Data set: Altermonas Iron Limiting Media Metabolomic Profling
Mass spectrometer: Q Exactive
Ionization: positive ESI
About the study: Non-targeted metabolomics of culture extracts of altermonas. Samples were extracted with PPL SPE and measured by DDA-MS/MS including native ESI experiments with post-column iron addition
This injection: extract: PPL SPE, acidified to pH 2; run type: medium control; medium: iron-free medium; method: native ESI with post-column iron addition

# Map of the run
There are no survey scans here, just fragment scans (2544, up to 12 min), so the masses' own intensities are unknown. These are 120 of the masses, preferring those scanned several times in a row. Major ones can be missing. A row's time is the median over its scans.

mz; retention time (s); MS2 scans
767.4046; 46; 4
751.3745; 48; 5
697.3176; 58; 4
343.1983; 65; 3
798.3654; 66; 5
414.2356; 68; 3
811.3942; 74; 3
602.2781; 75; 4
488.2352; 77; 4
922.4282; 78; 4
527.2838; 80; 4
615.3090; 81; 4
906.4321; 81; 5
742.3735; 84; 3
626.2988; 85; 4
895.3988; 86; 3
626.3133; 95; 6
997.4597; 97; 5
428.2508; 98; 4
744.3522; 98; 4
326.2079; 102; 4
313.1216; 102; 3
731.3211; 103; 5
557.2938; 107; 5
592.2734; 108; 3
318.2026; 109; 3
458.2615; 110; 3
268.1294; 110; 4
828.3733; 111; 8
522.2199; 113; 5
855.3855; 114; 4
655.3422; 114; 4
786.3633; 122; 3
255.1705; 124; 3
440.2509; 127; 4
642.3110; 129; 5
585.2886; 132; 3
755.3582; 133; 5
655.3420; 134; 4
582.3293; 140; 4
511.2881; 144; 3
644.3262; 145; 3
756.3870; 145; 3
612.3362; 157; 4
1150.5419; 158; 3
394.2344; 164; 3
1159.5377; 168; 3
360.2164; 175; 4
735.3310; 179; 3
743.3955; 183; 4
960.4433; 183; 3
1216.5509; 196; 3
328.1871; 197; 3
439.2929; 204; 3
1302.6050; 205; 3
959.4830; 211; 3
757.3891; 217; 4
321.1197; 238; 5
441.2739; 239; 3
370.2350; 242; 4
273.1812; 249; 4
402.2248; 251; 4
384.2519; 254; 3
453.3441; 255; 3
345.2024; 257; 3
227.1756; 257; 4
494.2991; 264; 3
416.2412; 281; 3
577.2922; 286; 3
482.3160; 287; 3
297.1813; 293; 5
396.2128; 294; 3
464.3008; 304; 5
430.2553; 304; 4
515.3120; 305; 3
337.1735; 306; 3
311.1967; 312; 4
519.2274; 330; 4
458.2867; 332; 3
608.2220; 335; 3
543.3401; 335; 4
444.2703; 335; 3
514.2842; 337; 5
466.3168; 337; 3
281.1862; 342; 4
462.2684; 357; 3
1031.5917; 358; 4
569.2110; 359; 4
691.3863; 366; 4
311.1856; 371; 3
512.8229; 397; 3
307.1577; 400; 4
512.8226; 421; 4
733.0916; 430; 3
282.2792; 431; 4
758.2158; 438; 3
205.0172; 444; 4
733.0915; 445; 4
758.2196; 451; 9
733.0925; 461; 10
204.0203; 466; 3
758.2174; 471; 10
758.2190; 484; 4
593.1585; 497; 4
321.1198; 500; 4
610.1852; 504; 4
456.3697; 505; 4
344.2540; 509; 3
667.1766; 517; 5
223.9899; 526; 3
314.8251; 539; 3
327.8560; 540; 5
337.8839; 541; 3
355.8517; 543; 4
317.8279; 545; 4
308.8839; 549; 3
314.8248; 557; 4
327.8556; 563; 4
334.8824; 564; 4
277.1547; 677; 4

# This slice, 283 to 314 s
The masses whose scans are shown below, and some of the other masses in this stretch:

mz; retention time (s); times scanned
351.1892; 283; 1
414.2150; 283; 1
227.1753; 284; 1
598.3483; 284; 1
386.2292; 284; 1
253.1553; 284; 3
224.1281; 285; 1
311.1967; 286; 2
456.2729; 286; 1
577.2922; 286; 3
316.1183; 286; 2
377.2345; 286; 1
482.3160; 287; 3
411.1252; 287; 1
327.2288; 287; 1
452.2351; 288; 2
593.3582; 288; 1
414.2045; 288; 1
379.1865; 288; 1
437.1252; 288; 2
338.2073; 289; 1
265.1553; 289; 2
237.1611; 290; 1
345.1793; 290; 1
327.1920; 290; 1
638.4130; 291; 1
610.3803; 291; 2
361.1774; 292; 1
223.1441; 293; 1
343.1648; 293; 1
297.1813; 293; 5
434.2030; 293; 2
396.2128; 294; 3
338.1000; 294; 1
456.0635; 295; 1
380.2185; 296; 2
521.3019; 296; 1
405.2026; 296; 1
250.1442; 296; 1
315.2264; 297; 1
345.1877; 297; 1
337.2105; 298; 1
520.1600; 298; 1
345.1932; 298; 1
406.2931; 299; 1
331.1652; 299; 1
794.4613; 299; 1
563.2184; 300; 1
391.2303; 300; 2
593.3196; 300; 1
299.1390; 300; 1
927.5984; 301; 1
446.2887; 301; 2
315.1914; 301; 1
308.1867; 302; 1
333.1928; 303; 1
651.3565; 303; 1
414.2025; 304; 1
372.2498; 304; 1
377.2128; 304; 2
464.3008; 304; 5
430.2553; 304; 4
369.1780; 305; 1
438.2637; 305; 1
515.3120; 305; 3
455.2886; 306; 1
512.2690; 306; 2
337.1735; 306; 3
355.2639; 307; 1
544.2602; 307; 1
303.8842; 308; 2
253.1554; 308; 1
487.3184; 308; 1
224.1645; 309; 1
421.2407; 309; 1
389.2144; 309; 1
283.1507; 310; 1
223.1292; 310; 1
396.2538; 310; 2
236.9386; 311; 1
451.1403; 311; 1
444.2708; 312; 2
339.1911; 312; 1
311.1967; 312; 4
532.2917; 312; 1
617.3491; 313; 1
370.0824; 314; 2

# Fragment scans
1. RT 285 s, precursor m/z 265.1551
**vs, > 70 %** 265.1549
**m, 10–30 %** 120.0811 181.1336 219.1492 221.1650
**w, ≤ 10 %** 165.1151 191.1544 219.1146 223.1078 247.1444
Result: Composition C14H21N2O3+; not identified further.
Fragment ions:
- 265.1549 precursor
- 247.1444 C14H19N2O2+ (loss of H2O)
- 223.1078 C11H15N2O3+ (loss of C3H6)
- 221.1650 C13H21N2O+ (loss of CO2)
- 219.1492 C13H19N2O+ (loss of CH2O2)
- 191.1544 C12H19N2+ (loss of C2H2O3)
- 181.1336 C10H17N2O+ (loss of C4H4O2)
- 165.1151 C10H15NO+•
- 120.0811 C8H10N+ (loss of C6H11NO3)

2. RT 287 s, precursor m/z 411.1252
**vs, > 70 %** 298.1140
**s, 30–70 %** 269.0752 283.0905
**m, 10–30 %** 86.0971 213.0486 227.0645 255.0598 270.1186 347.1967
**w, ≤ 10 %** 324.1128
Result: Low-mass fragments fit 86.0971 C5H12N+.

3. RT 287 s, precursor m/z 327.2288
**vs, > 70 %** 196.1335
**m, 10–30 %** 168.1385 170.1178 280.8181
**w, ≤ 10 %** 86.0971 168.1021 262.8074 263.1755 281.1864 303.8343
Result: Tentative composition C17H31N2O4+. Likely class: Carboxylic acids and derivatives.
Fragment ions:
- 281.1864 C15H25N2O3+ (loss of C2H6O)
- 263.1755 C15H23N2O2+
- 196.1335 C11H18NO2+ (loss of C6H13NO2)
- 170.1178 C9H16NO2+ (loss of C8H15NO2)
- 168.1385 C10H18NO+ (loss of C7H13NO3)
- 168.1021 C9H14NO2+ (loss of C8H17NO2)
- 86.0971 C5H12N+

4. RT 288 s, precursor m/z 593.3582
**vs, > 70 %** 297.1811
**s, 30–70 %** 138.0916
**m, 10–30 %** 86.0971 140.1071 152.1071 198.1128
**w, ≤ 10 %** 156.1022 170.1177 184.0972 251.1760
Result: The ion at 297.1811 would be the monomer if this is a proton-bound dimer. Low-mass fragments fit 156.1022 C8H14NO2+, 152.1071 C9H14NO+, 140.1071 C8H14NO+, 138.0916 C8H12NO+, 86.0971 C5H12N+. Possible markers: 86.0971 (leucine or isoleucine immonium). Ranked ion formulas (unconfirmed): C35H49N2O6+, score 0.30.

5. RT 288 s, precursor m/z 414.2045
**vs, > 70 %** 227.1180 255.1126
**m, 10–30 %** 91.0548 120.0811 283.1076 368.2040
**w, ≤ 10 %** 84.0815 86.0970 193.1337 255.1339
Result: C22H28N3O5+; most likely C22H27N3O5 as [M+H]+. No structure assigned. Likely class: Carboxylic acids and derivatives.
Fragment ions:
- 283.1076 C16H15N2O3+ (loss of C6H13NO2)
- 255.1339 C12H19N2O4+ (loss of C10H9NO)
- 255.1126 C15H15N2O2+ (loss of C7H13NO3)
- 227.1180 C14H15N2O+ (loss of C8H13NO4)
- 193.1337 C11H17N2O+
- 120.0811 C8H10N+
- 91.0548 C7H7+
- 86.0970 C5H12N+
- 84.0815 C5H10N+

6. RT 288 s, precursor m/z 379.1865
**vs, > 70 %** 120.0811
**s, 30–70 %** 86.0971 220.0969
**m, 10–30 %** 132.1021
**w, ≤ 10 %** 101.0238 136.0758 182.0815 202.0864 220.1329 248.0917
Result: C19H27N2O6+; most likely C19H26N2O6 as [M+H]+. No structure assigned. Likely class: Carboxylic acids and derivatives.
Fragment ions:
- 248.0917 C13H14NO4+ (loss of C6H13NO2)
- 220.0969 C12H14NO3+ (loss of C7H13NO3)
- 202.0864 C12H12NO2+ (loss of C7H15NO4)
- 136.0758 C8H10NO+
- 132.1021 C6H14NO2+
- 120.0811 C8H10N+
- 101.0238 C4H5O3+
- 86.0971 C5H12N+

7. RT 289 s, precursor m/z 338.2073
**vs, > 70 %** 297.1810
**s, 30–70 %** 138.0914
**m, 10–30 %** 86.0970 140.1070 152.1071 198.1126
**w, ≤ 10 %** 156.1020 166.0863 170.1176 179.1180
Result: Composition C17H28N3O4+; not identified further. Another ion of the same compound would help confirm this.
Fragment ions:
- 297.1810 C15H25N2O4+ (loss of C2H3N)
- 198.1126 C10H16NO3+ (loss of C7H12N2O)
- 179.1180 C10H15N2O+ (loss of C7H13NO3)
- 170.1176 C9H16NO2+ (loss of C8H12N2O2)
- 166.0863 C9H12NO2+ (loss of C8H16N2O2)
- 156.1020 C8H14NO2+ (loss of C9H14N2O2)
- 152.1071 C9H14NO+ (loss of C8H14N2O3)
- 140.1070 C8H14NO+ (loss of C9H14N2O3)
- 138.0914 C8H12NO+
- 86.0970 C5H12N+

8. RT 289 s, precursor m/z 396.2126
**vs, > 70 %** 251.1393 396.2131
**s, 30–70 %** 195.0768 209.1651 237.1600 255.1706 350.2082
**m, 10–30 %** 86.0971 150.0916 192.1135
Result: C19H30N3O6+; most likely C19H29N3O6 as [M+H]+. No structure assigned. This scan alone may not settle the call.
Fragment ions:
- 396.2131 precursor
- 350.2082 C18H28N3O4+ (loss of CH2O2)
- 255.1706 C13H23N2O3+ (loss of C6H7NO3)
- 251.1393 C13H19N2O3+ (loss of C6H11NO3)
- 237.1600 C13H21N2O2+ (loss of C6H9NO4)
- 209.1651 C12H21N2O+ (loss of C7H9NO5)
- 195.0768 C9H11N2O3+
- 192.1135 C10H14N3O+
- 150.0916 C9H12NO+
- 86.0971 C5H12N+

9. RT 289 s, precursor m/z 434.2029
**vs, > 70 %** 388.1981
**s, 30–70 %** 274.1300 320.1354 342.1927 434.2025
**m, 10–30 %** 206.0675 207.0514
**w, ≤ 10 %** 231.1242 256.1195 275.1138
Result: Precursor loses CH2O2 to 388.1981.

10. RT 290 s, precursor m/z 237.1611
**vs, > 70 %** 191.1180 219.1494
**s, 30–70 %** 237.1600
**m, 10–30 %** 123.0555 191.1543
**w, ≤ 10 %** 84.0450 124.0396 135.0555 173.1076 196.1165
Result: Composition C13H21N2O2+; not identified further.
Fragment ions:
- 237.1600 precursor
- 219.1494 C13H19N2O+ (loss of H2O)
- 191.1543 C12H19N2+ (loss of CH2O2)
- 191.1180 C11H15N2O+ (loss of C2H6O)
- 173.1076 C11H13N2+
- 135.0555 C7H7N2O+ (loss of C6H14O)
- 124.0396 C6H6NO2+ (loss of C7H15N)
- 123.0555 C6H7N2O+ (loss of C7H14O)
- 84.0450 C4H6NO+ (loss of C9H15NO)

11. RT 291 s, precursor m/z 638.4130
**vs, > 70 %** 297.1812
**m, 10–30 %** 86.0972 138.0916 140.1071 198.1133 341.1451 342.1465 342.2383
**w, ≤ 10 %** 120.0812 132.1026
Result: Low-mass fragments fit 140.1071 C8H14NO+, 138.0916 C8H12NO+, 132.1026 C6H14NO2+, 120.0812 C8H10N+, 86.0972 C5H12N+. Possible markers: 86.0972 (leucine or isoleucine immonium).

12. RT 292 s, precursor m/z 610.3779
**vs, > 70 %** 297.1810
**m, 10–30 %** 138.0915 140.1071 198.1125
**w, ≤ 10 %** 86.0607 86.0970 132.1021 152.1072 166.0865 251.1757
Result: Low-mass fragments fit 140.1071 C8H14NO+, 138.0915 C8H12NO+, 86.0970 C5H12N+.

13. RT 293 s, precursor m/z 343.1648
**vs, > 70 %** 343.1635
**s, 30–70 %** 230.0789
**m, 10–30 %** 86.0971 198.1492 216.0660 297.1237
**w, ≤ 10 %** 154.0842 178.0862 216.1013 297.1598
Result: Likely metal adduct ion.

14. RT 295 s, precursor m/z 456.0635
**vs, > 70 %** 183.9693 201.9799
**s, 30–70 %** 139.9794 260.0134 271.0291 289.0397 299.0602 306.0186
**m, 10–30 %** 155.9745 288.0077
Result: Likely iron adduct ion: FeC14H26NO10S+.

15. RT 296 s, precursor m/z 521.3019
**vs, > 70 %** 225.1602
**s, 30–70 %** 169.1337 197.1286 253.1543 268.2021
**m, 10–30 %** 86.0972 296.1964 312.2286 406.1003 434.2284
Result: Low-mass fragments fit 169.1337 C9H17N2O+, 86.0972 C5H12N+. Possible markers: 86.0972 (leucine or isoleucine immonium).

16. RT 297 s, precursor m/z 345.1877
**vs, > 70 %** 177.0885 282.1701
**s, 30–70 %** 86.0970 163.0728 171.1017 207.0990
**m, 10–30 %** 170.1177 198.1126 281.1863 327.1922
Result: Low-mass fragments fit 86.0970 C5H12N+. Possible markers: 86.0970 (leucine or isoleucine immonium).

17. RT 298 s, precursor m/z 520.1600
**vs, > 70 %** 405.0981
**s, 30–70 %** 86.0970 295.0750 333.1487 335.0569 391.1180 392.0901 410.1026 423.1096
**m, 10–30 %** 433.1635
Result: Precursor loses C5H7NO3 to 391.1180. Low-mass fragments fit 86.0970 C5H12N+. Possible markers: 86.0970 (leucine or isoleucine immonium).

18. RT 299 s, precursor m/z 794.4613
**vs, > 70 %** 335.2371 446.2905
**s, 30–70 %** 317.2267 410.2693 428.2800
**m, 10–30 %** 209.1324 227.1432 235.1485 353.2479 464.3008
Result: Unassigned.

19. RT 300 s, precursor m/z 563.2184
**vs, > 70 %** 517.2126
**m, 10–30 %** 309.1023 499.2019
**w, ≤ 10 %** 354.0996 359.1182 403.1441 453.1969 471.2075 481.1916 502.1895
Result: Precursor loses CH2O2 to 517.2126, CH2O2 + H2O to 499.2019. Ranked ion formulas (unconfirmed): C34H31N2O6+, score 0.76. The first would be C34H30N2O6 as [M+H]+. Assuming C34H31N2O6+: fragments: 517.2126 C33H29N2O4+, 499.2019 C33H27N2O3+, 471.2075 C32H27N2O2+, 453.1969 C32H25N2O+, 309.1023 C21H13N2O+.

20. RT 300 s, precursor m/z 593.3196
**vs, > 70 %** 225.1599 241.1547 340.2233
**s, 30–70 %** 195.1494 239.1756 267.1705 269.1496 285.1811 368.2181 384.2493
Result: Tentative composition C29H45N4O9+. This scan alone may not settle the call.
Fragment ions:
- 384.2493 C19H34N3O5+
- 368.2181 C18H30N3O5+
- 340.2233 C17H30N3O4+
- 285.1811 C14H25N2O4+
- 269.1496 C13H21N2O4+
- 267.1705 C14H23N2O3+
- 241.1547 C12H21N2O3+
- 239.1756 C13H23N2O2+
- 225.1599 C12H21N2O2+
- 195.1494 C11H19N2O+

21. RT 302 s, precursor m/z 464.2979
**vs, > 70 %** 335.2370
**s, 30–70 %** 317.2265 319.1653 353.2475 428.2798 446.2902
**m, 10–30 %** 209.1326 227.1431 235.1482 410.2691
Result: Tentatively 7-oxo-glycodeoxycholate, CC(CCC(=O)NCC(=O)O)C1CCC2C3C(=O)CC4CC(O)CCC4(C)C3CC(O)C12C or a related isomer (C26H41NO6, [M+H]+).
Structure candidates for C26H41NO6 [M+H]+, most likely first:
- 40% 7-oxo-glycodeoxycholate, CC(CCC(=O)NCC(=O)O)C1CCC2C3C(=O)CC4CC(O)CCC4(C)C3CC(O)C12C
- 60% something else
Fragment ions:
- 446.2902 C26H40NO5+ (loss of H2O)
- 428.2798 C26H38NO4+ (loss of 2 H2O)
- 410.2691 C26H36NO3+ (loss of 3 H2O)
- 353.2475 C24H33O2+
- 335.2370 C24H31O+
- 317.2265 C24H29+
- 235.1482 C18H19+
- 227.1431 C16H19O+
- 209.1326 C16H17+

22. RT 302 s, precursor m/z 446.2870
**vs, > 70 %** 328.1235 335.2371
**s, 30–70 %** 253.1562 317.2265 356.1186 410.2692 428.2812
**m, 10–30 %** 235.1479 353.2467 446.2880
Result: Comes out with scan 21, and together they fit one molecule, C26H41NO6, as [M+H]+ there and [M+H-H2O]+ here. Without that clue: Unassigned.

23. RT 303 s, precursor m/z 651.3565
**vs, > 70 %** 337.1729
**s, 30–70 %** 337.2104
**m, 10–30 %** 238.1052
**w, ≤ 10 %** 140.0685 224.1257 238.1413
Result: C30H52N4NaO10+; most likely C15H26N2O5 as [2M+Na]+. No structure assigned. Likely class: Carboxylic acids and derivatives. Another ion of the same compound would help confirm this.
Fragment ions:
- 337.2104 C16H30N2NaO4+
- 238.1413 C11H21NNaO3+
- 238.1052 C10H17NNaO4+

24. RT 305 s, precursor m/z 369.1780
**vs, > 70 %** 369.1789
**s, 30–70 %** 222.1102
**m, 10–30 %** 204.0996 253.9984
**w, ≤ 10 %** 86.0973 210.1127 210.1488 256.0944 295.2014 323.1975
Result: Tentatively CCCC(=O)N1CCCCC1C(=O)NC(Cc1ccccc1)C(=O)O or a related isomer (C19H26N2O4, [M+Na]+). Likely class: Carboxylic acids and derivatives.
Fragment ions:
- 369.1789 precursor
- 256.0944 C13H15NNaO3+ (loss of C6H11NO)
- 222.1102 C10H17NNaO3+ (loss of C9H9NO)
- 210.1488 C12H20NO2+ (loss of C7H6NNaO2)
- 210.1127 C11H16NO3+ (loss of C8H10NNaO)
- 204.0996 C10H15NNaO2+ (loss of C9H11NO2)
- 86.0973 C5H12N+

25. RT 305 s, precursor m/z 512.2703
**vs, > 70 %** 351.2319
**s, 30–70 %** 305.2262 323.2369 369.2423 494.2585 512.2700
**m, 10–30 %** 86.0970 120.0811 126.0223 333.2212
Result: C26H42NO7S+; most likely C26H41NO7S as [M+H]+. No structure assigned. Likely class: Steroids and steroid derivatives.
Fragment ions:
- 512.2700 precursor
- 494.2585 C26H40NO6S+ (loss of H2O)
- 369.2423 C24H33O3+
- 351.2319 C24H31O2+
- 333.2212 C24H29O+
- 323.2369 C23H31O+
- 305.2262 C23H29+
- 126.0223 C2H8NO3S+
- 120.0811 C8H10N+
- 86.0970 C5H12N+

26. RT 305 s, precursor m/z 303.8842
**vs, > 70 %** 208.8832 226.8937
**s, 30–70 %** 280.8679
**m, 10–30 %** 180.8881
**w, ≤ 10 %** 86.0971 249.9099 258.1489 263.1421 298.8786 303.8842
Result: Likely inorganic or metal-containing ion.

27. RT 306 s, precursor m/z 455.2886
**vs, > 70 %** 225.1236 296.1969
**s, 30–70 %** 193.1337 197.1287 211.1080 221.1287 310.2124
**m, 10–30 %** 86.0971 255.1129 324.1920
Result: Tentative composition C22H39N4O6+. This scan alone may not settle the call.
Fragment ions:
- 324.1920 C16H26N3O4+ (loss of C6H13NO2)
- 310.2124 C16H28N3O3+ (loss of C6H11NO3)
- 296.1969 C15H26N3O3+ (loss of C7H13NO3)
- 225.1236 C11H17N2O3+
- 221.1287 C12H17N2O2+
- 211.1080 C10H15N2O3+
- 197.1287 C10H17N2O2+
- 193.1337 C11H17N2O+
- 86.0971 C5H12N+

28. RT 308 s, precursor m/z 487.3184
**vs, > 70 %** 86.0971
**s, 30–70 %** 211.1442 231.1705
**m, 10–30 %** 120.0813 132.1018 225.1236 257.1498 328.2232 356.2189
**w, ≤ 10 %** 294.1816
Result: Low-mass fragments fit 120.0813 C8H10N+, 86.0971 C5H12N+. Possible markers: 86.0971 (leucine or isoleucine immonium).

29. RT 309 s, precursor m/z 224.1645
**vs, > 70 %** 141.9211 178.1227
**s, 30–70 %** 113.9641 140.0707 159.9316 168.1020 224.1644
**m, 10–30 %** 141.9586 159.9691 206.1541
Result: Tentative composition C13H22NO2+. This spectrum alone may not be enough to confirm it.

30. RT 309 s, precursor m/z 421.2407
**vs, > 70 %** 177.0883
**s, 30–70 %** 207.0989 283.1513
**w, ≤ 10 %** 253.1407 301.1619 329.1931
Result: Likely COCOCN(COC)c1nc(N(COC)COC)nc(N(COC)COC)n1 (C16H32N6O7, [M+H]+). Likely class: Organonitrogen compounds.
Structure candidates for C16H32N6O7 [M+H]+, most likely first:
- 76% COCOCN(COC)c1nc(N(COC)COC)nc(N(COC)COC)n1
- 24% something else
Fragment ions:
- 329.1931 C13H25N6O4+ (loss of C3H8O3)
- 283.1513 C10H23N2O7+ (loss of C6H10N4)
- 253.1407 C9H21N2O6+ (loss of C7H12N4O)
- 207.0989 C8H11N6O+
- 177.0883 C7H9N6+

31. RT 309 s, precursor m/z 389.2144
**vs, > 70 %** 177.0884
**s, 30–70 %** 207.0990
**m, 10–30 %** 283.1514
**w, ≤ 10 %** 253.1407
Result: C15H29N6O6+; most likely C15H28N6O6 as [M+H]+. No structure assigned.
Structure candidates for C15H28N6O6 [M+H]+, most likely first:
- 10% COCN(COC)c1nc(N(COC)COC)nc(N2COC(C)OC2)n1
- 3% COCN(COC)c1nc(N(COC)COC)nc(N(COC)C(C)=O)n1 (in silico)
- 87% something else
Fragment ions:
- 283.1514 C11H19N6O3+ (loss of C4H10O3)
- 207.0990 C8H11N6O+
- 177.0884 C7H9N6+

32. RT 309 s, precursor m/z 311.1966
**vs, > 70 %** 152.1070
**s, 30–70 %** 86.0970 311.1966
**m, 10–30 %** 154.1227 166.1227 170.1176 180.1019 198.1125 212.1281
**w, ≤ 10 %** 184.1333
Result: Composition C16H27N2O4+; not identified further. Likely class: Carboxylic acids and derivatives.
Fragment ions:
- 311.1966 precursor
- 212.1281 C11H18NO3+ (loss of C5H9NO)
- 198.1125 C10H16NO3+ (loss of C6H11NO)
- 184.1333 C10H18NO2+ (loss of C6H9NO2)
- 180.1019 C10H14NO2+ (loss of C6H13NO2)
- 170.1176 C9H16NO2+ (loss of C7H11NO2)
- 166.1227 C10H16NO+ (loss of C6H11NO3)
- 154.1227 C9H16NO+ (loss of C7H11NO3)
- 152.1070 C9H14NO+ (loss of C7H13NO3)
- 86.0970 C5H12N+

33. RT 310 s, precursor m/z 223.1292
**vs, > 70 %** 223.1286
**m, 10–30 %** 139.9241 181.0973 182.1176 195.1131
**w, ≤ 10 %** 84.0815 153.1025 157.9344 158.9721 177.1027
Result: Low-mass fragments fit 84.0815 C5H10N+. Possible markers: 84.0815 (lysine or pipecolate immonium).

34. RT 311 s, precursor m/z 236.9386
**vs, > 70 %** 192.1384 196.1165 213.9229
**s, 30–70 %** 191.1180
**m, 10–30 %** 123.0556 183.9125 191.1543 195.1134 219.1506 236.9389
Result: Likely inorganic or metal-containing ion. This scan alone may not settle the call.

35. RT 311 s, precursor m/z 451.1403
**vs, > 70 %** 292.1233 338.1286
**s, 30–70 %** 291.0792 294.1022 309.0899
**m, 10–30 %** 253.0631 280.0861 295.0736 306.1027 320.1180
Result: No annotation.

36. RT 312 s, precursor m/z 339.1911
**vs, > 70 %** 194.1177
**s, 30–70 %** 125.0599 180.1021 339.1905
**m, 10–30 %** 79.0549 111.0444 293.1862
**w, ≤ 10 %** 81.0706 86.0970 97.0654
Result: C17H27N2O5+; most likely C17H26N2O5 as [M+H]+. No structure assigned. Likely class: Carboxylic acids and derivatives.
Fragment ions:
- 339.1905 precursor
- 293.1862 C16H25N2O3+ (loss of CH2O2)
- 194.1177 C11H16NO2+ (loss of C6H11NO3)
- 180.1021 C10H14NO2+ (loss of C7H13NO3)
- 125.0599 C7H9O2+
- 111.0444 C6H7O2+
- 97.0654 C6H9O+
- 86.0970 C5H12N+
- 81.0706 C6H9+
- 79.0549 C6H7+

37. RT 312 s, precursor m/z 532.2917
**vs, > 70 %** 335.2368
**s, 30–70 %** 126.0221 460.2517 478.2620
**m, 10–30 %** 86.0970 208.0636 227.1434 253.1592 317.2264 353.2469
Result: C26H46NO8S+; most likely C26H45NO8S as [M+H]+. No structure assigned. Likely class: Steroids and steroid derivatives.
Structure candidates for C26H45NO8S [M+H]+, most likely first:
- 4% CC(CCC(=O)NCCS(=O)(=O)O)C1CCC2(O)C3C(O)CC4CC(O)CC(O)C4(C)C3CCC12C
- 3% CC(CCC(=O)NCCS(=O)(=O)O)C1CCC2C3C(O)C(O)C4CC(O)CCC4(C)C3CC(O)C12C (in silico)
- 3% CC(CCC(=O)NCCS(=O)(=O)O)C1CCC2C3C(O)CC4CC(O)CC(O)C4(C)C3CC(O)C12C (in silico)
- 90% something else
Fragment ions:
- 478.2620 C26H40NO5S+ (loss of 3 H2O)
- 460.2517 C26H38NO4S+
- 353.2469 C24H33O2+
- 335.2368 C24H31O+
- 317.2264 C24H29+
- 253.1592 C18H21O+
- 227.1434 C16H19O+
- 208.0636 C7H14NO4S+
- 126.0221 C2H8NO3S+
- 86.0970 C5H12N+

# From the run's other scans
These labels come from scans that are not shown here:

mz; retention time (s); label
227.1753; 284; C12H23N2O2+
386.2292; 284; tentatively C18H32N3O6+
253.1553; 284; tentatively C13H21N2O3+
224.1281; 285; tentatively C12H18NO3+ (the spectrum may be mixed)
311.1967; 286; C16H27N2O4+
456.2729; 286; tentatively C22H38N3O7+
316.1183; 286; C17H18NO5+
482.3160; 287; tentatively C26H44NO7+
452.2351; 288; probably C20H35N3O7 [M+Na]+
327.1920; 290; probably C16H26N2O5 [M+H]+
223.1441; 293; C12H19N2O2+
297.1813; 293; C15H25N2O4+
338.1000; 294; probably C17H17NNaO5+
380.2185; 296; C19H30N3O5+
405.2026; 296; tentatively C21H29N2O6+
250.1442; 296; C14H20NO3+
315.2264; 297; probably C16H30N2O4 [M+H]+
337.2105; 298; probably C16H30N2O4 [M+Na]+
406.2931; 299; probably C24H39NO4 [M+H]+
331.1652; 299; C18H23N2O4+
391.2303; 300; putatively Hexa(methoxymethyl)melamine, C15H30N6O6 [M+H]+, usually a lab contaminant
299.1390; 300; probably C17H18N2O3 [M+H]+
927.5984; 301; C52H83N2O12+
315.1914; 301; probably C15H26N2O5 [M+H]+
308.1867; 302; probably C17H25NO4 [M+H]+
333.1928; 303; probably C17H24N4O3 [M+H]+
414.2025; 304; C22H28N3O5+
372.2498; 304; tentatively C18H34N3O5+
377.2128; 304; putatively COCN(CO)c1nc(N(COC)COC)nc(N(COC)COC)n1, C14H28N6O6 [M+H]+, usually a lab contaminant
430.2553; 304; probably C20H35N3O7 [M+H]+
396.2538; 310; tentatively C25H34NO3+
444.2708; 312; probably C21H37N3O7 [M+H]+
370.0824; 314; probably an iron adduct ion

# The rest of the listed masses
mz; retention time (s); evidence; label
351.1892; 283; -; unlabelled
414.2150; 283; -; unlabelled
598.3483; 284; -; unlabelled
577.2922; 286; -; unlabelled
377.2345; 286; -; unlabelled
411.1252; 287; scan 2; unlabelled
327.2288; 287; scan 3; tentatively C17H31N2O4+
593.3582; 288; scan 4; unlabelled
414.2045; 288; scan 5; probably C22H27N3O5 [M+H]+
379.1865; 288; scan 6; probably C19H26N2O6 [M+H]+
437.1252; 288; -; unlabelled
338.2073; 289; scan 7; probably C17H28N3O4+
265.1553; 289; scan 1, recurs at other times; C14H21N2O3+ (perhaps background, or a peak's tail)
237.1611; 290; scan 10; C13H21N2O2+
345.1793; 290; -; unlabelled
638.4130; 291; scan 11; unlabelled
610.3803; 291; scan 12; unlabelled
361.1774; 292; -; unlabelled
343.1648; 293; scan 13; probably a metal adduct ion
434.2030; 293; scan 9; unlabelled
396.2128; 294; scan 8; probably C19H29N3O6 [M+H]+
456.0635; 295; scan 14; probably an iron adduct ion
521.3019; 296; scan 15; unlabelled
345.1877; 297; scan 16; unlabelled
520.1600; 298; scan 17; unlabelled
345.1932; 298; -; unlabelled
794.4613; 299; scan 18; unlabelled
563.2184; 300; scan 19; unlabelled
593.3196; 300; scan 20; tentatively C29H45N4O9+
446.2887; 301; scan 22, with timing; probably [M+H-H2O]+ of the molecule that gives 464.3008 (tentatively 7-oxo-glycodeoxycholate or an isomer)
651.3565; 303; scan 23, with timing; probably [2M+Na]+ of the molecule that gives 315.1914 (C15H26N2O5)
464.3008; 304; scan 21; tentatively 7-oxo-glycodeoxycholate or an isomer, C26H41NO6 [M+H]+
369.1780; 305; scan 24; tentatively CCCC(=O)N1CCCCC1C(=O)NC(Cc1ccccc1)C(=O)O or an isomer, C19H26N2O4 [M+Na]+
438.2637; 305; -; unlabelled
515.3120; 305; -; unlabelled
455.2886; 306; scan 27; tentatively C22H39N4O6+
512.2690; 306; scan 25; probably C26H41NO7S [M+H]+
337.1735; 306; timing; probably [M+Na]+ of the molecule that gives 315.1914 (C15H26N2O5)
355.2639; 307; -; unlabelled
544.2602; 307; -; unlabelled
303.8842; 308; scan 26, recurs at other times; probably an inorganic or metal-containing ion (perhaps background, or a peak's tail)
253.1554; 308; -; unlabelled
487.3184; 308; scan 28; unlabelled
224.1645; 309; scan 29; tentatively C13H22NO2+
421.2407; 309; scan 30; likely COCOCN(COC)c1nc(N(COC)COC)nc(N(COC)COC)n1, C16H32N6O7 [M+H]+, usually a lab contaminant
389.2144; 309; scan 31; probably C15H28N6O6 [M+H]+
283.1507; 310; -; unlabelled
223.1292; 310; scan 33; unlabelled
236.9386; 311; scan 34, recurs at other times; probably an inorganic or metal-containing ion (perhaps background, or a peak's tail)
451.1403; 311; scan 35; unlabelled
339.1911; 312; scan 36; probably C17H26N2O5 [M+H]+
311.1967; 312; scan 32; C16H27N2O4+
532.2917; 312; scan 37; probably C26H45NO8S [M+H]+
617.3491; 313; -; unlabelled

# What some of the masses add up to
- At 301 s, 3 masses probably come from one molecule, C15H26N2O5: 315.1914 [M+H]+, 337.1735 [M+Na]+ and 651.3565 [2M+Na]+.
- At 304 s, 2 masses probably come from one molecule, tentatively 7-oxo-glycodeoxycholate or an isomer (C26H41NO6): 464.3008 [M+H]+ and 446.2887 [M+H-H2O]+.